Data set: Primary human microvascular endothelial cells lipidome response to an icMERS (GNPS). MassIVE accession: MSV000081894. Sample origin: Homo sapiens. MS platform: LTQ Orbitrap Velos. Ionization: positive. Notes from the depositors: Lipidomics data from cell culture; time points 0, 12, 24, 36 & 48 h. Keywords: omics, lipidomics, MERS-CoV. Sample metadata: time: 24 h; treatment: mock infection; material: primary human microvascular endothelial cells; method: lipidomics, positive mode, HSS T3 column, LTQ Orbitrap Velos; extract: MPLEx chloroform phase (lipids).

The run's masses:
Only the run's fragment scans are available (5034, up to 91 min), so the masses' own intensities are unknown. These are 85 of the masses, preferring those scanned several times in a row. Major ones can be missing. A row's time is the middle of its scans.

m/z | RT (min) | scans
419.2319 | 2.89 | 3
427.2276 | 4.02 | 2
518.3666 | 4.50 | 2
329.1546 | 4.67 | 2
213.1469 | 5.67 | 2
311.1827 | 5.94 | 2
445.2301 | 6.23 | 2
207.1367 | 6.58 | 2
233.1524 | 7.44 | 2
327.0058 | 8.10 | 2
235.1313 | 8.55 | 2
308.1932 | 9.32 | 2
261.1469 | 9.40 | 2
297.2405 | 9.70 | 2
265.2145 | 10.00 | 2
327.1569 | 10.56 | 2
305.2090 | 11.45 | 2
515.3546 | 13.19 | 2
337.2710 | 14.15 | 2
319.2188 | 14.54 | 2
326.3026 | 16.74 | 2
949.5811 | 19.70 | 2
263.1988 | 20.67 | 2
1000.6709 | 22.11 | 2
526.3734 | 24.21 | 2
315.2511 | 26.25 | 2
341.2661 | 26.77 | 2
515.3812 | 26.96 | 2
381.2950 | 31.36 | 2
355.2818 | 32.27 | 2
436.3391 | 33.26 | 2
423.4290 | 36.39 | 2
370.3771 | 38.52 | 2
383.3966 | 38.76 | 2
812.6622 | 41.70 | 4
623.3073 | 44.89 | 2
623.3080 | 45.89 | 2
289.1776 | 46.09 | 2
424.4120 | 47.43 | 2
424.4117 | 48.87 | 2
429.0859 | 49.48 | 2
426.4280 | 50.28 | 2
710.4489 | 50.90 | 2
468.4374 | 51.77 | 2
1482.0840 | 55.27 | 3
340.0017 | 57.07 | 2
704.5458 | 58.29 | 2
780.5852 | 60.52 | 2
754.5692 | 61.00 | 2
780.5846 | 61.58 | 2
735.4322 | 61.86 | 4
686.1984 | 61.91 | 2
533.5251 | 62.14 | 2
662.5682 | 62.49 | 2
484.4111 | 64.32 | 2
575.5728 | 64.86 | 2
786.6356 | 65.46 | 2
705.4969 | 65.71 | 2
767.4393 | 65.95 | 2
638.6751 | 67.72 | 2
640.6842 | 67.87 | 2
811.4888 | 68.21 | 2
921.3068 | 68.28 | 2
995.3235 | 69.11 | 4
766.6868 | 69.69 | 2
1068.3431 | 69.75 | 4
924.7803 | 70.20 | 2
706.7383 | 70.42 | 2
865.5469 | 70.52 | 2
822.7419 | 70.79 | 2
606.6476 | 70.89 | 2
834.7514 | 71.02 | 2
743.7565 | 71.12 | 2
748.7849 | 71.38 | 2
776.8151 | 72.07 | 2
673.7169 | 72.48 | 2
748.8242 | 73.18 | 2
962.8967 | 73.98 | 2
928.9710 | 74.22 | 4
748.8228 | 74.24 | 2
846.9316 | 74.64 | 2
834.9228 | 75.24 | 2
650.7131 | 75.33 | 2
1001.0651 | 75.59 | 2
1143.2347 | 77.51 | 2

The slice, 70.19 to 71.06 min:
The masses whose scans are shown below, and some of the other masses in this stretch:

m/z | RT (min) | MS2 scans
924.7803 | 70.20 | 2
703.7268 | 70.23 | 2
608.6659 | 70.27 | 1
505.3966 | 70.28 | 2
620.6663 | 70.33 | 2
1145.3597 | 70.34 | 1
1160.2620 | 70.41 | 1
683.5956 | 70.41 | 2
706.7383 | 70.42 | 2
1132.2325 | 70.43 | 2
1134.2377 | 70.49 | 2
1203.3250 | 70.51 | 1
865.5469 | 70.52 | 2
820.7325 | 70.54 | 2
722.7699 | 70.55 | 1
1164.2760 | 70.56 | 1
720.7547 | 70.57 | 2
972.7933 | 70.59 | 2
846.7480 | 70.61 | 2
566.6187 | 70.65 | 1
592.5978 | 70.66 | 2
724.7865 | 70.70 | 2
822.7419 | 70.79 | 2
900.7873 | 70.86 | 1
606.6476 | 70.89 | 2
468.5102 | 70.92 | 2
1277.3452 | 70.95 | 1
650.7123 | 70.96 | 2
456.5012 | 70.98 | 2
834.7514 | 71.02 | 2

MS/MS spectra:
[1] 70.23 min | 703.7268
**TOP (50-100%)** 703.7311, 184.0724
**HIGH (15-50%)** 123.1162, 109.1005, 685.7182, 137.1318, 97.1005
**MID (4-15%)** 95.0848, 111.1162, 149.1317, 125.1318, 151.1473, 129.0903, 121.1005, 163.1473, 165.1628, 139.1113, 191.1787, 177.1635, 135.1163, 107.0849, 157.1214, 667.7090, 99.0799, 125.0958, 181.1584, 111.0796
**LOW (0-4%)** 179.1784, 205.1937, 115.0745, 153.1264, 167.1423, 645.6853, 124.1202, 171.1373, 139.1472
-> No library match. Formula: undetermined. Neutral losses: H2O to 685.7182. By mass alone: 165.1628 C12H21+, 163.1473 C12H19+, 157.1214 C9H17O2+, 151.1473 C11H19+, 149.1317 C11H17+, 139.1113 C9H15O+, 137.1318 C10H17+, 135.1163 C10H15+, 129.0903 C7H13O2+, 125.1318 C9H17+, 125.0958 C8H13O+, 123.1162 C9H15+, 121.1005 C9H13+, 111.1162 C8H15+, 111.0796 C7H11O+, 109.1005 C8H13+, 107.0849 C8H11+, 99.0799 C6H11O+, 97.1005 C7H13+, 95.0848 C7H11+.

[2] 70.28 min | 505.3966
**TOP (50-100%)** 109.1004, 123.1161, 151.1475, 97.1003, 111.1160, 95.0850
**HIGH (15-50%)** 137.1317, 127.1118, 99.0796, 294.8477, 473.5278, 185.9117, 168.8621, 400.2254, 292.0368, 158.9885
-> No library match. Formula: undetermined. By mass alone: 151.1475 C11H19+, 137.1317 C10H17+, 123.1161 C9H15+, 111.1160 C8H15+, 109.1004 C8H13+, 99.0796 C6H11O+, 97.1003 C7H13+, 95.0850 C7H11+.

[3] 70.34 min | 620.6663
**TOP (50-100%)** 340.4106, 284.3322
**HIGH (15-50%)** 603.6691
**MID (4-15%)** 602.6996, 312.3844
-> Tentative composition C42H86NO+. This scan alone may not settle the call.

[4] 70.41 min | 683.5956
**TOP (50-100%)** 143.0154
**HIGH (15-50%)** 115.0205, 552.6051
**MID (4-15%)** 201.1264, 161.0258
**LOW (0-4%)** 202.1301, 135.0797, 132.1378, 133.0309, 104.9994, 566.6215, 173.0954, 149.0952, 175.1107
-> Likely formula C42H82O4S ([M+H]+, ion C42H83O4S+).
Structure candidates for C42H82O4S [M+H]+, most likely first: octadecyl 3-(3-octadecoxy-3-oxopropyl)sulfanylpropanoate, CCCCCCCCCCCCCCCCCCOC(=O)CCSCCC(=O)OCCCCCCCCCCCCCCCCCC 0.45; CC(C)CCCCCCCCCCCCCCCOC(=O)CCSCCC(=O)OCCCCCCCCCCCCCCCC(C)C 0.04; other 0.51
Peak assignments: 115.0205 C5H7OS+; 143.0154 C6H7O2S+; 161.0258 C6H9O3S+; 201.1264 C14H17O+

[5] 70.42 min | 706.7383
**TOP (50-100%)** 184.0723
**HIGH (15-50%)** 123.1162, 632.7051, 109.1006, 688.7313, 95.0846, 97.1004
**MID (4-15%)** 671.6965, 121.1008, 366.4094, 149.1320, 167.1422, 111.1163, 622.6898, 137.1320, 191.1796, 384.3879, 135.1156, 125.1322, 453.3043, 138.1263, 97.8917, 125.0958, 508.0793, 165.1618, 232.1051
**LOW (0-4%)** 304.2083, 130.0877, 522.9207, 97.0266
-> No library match. Formula: undetermined. By mass alone: 167.1422 C11H19O+, 149.1320 C11H17+, 137.1320 C10H17+, 135.1156 C10H15+, 125.1322 C9H17+, 123.1162 C9H15+, 121.1008 C9H13+, 111.1163 C8H15+, 109.1006 C8H13+, 97.1004 C7H13+, 95.0846 C7H11+.

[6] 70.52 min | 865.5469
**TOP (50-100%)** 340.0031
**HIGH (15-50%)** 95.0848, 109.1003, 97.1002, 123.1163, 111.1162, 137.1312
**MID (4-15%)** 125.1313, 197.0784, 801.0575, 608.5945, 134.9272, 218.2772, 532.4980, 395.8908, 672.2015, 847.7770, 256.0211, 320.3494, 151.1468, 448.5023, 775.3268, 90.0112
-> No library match. Formula: undetermined. By mass alone: 151.1468 C11H19+, 137.1312 C10H17+, 125.1313 C9H17+, 123.1163 C9H15+, 111.1162 C8H15+, 109.1003 C8H13+, 97.1002 C7H13+, 95.0848 C7H11+.

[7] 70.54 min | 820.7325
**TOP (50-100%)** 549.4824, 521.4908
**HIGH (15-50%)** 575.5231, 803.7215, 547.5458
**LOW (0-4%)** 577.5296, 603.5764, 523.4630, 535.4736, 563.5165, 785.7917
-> Composition C51H98NO6+; not identified further. Class: Glycerolipids.
Peak assignments: 521.4908 C34H65O3+; 549.4824 C35H65O4+

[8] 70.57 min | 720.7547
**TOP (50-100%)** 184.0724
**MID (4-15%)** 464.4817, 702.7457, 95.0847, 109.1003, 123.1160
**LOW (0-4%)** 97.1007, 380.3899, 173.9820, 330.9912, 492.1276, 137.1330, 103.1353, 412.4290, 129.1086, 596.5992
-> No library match. Formula: undetermined. By mass alone: 123.1160 C9H15+, 109.1003 C8H13+, 95.0847 C7H11+.

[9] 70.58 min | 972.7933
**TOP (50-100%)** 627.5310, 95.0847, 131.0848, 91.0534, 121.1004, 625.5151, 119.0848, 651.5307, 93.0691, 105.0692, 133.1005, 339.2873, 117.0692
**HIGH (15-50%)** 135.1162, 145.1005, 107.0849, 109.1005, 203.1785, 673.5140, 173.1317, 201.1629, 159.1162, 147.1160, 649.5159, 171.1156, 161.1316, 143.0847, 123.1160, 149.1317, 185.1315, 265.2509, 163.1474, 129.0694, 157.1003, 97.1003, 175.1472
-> Lipid: TG 60:10 (C63H102O6, [M+NH4]+). Only the total of carbons and double bonds is known.
Peak assignments: 91.0534 C7H7+; 93.0691 C7H9+; 95.0847 C7H11+; 97.1003 C7H13+; 105.0692 C8H9+; 107.0849 C8H11+; 109.1005 C8H13+; 117.0692 C9H9+; 119.0848 C9H11+; 121.1004 C9H13+; 123.1160 C9H15+; 129.0694 C10H9+; 131.0848 C10H11+; 133.1005 C10H13+; 135.1162 C10H15+; 143.0847 C11H11+; 145.1005 C11H13+; 147.1160 C11H15+; 149.1317 C11H17+; 157.1003 C12H13+; 159.1162 C12H15+; 161.1316 C12H17+; 163.1474 C12H19+; 171.1156 C13H15+; 173.1317 C13H17+; 175.1472 C13H19+; 185.1315 C14H17+; 201.1629 C15H21+; 203.1785 C15H23+; 265.2509 C18H33O+; 339.2873 C21H39O3+; 625.5151 C41H69O4+; 627.5310 C41H71O4+; 649.5159 C43H69O4+; 651.5307 C43H71O4+; 673.5140 C45H69O4+

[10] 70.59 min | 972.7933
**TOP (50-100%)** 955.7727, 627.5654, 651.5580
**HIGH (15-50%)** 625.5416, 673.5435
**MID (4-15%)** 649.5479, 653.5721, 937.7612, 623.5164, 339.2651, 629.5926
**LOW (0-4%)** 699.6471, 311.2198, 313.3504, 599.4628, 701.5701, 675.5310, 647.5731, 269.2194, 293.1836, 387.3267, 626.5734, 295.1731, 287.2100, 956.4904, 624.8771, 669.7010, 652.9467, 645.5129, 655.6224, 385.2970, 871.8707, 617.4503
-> Tentative composition C63H106NO6+.
Peak assignments: 339.2651 C24H35O+; 623.5164 C45H67O+; 625.5416 C41H71NO3+•; 627.5654 C42H75O3+; 653.5721 C43H75NO3+•; 937.7612 C63H101O5+ loss of H2O + NH3; 955.7727 C63H103O6+ loss of NH3

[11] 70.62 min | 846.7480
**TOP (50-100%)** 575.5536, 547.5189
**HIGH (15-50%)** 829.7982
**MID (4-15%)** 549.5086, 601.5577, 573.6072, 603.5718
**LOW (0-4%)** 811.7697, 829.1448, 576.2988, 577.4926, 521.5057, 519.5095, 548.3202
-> Tentative composition C53H100NO6+. This scan alone may not settle the call.

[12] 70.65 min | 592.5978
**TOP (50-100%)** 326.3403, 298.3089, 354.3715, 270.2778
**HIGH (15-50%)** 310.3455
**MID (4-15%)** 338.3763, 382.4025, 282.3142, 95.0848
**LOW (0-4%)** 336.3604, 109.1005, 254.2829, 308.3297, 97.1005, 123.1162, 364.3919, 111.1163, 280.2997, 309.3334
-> Tentative composition C39H78NO2+.
Peak assignments: 95.0848 C7H11+; 270.2778 C17H36NO+; 282.3142 C19H40N+; 298.3089 C19H40NO+; 310.3455 C21H44N+; 326.3403 C21H44NO+; 338.3763 C23H48N+; 354.3715 C23H48NO+; 382.4025 C25H52NO+

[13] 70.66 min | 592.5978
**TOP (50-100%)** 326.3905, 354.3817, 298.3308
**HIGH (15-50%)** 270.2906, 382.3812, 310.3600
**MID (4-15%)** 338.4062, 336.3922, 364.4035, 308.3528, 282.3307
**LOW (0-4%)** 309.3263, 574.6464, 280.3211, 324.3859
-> Tentative composition C39H78NO2+. This scan alone may not settle the call.

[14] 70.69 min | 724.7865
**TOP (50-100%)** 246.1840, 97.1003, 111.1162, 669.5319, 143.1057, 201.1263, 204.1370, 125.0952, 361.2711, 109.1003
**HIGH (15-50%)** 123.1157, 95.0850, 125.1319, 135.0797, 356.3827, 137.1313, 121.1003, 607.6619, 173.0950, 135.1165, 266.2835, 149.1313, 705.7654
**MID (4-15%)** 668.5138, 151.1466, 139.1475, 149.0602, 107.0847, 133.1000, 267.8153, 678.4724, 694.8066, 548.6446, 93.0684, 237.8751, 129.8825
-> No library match. Formula: undetermined. By mass alone: 151.1466 C11H19+, 149.1313 C11H17+, 143.1057 C8H15O2+, 139.1475 C10H19+, 137.1313 C10H17+, 135.1165 C10H15+, 135.0797 C9H11O+, 133.1000 C10H13+, 125.1319 C9H17+, 125.0952 C8H13O+, 123.1157 C9H15+, 121.1003 C9H13+, 111.1162 C8H15+, 109.1003 C8H13+, 107.0847 C8H11+, 97.1003 C7H13+, 95.0850 C7H11+.

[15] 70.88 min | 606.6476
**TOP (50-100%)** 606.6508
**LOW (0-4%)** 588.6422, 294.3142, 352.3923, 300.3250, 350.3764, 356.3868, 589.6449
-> Tentative composition C41H84NO+.
Structure candidates for C41H83NO [M+H]+, most likely first: CCCCCCCCC=CCCCCCCCC[N+](C)([O-])CCCCCCCCCCCCCCCCCCCCCC (in silico) 0.19; other 0.81
Peak assignments: 294.3142 C20H40N+; 300.3250 C19H42NO+; 350.3764 C24H48N+; 352.3923 C24H50N+; 356.3868 C23H50NO+; 588.6422 C41H82N+ loss of H2O; 606.6508 precursor

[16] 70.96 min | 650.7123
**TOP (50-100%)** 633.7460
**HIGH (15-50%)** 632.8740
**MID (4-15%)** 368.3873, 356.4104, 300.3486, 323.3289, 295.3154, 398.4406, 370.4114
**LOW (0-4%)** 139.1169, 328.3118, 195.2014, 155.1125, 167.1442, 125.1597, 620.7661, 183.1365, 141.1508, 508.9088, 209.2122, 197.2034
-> Tentative composition C44H92NO+. This scan alone may not settle the call.

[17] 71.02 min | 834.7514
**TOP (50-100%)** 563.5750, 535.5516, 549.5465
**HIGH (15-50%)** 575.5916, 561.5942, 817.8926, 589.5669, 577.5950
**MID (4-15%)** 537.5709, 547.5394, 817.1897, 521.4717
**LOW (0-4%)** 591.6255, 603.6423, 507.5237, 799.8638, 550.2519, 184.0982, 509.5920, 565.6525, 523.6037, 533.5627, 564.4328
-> Composition C52H100NO6+; not identified further. This scan alone may not settle the call.
Peak assignments: 547.5394 C37H71O2+; 561.5942 C39H77O+; 563.5750 C38H75O2+

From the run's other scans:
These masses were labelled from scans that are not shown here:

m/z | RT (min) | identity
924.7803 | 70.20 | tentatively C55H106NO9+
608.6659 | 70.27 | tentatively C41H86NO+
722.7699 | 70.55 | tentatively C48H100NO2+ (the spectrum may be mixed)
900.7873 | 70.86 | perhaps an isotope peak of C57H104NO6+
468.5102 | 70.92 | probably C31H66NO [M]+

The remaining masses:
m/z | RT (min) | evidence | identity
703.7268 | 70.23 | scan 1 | no label
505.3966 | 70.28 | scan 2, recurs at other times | no label (perhaps background, or a peak's tail)
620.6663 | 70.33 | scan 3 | tentatively C42H86NO+
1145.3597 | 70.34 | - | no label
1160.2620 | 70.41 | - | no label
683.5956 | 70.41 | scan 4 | probably C42H82O4S [M+H]+
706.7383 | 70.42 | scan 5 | no label
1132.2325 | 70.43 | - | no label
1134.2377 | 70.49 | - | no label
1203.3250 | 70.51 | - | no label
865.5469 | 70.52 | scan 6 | no label
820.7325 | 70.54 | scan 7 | C51H98NO6+
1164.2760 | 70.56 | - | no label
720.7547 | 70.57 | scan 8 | no label
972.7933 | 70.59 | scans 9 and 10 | TG 60:10, C63H102O6 [M+NH4]+
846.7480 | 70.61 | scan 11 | tentatively C53H100NO6+
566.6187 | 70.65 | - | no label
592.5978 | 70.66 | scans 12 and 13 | tentatively C39H78NO2+
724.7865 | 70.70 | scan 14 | no label
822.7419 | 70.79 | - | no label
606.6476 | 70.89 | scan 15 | tentatively C41H84NO+
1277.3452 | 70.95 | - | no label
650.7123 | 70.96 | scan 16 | tentatively C44H92NO+
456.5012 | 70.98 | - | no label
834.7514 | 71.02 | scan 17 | probably C52H100NO6+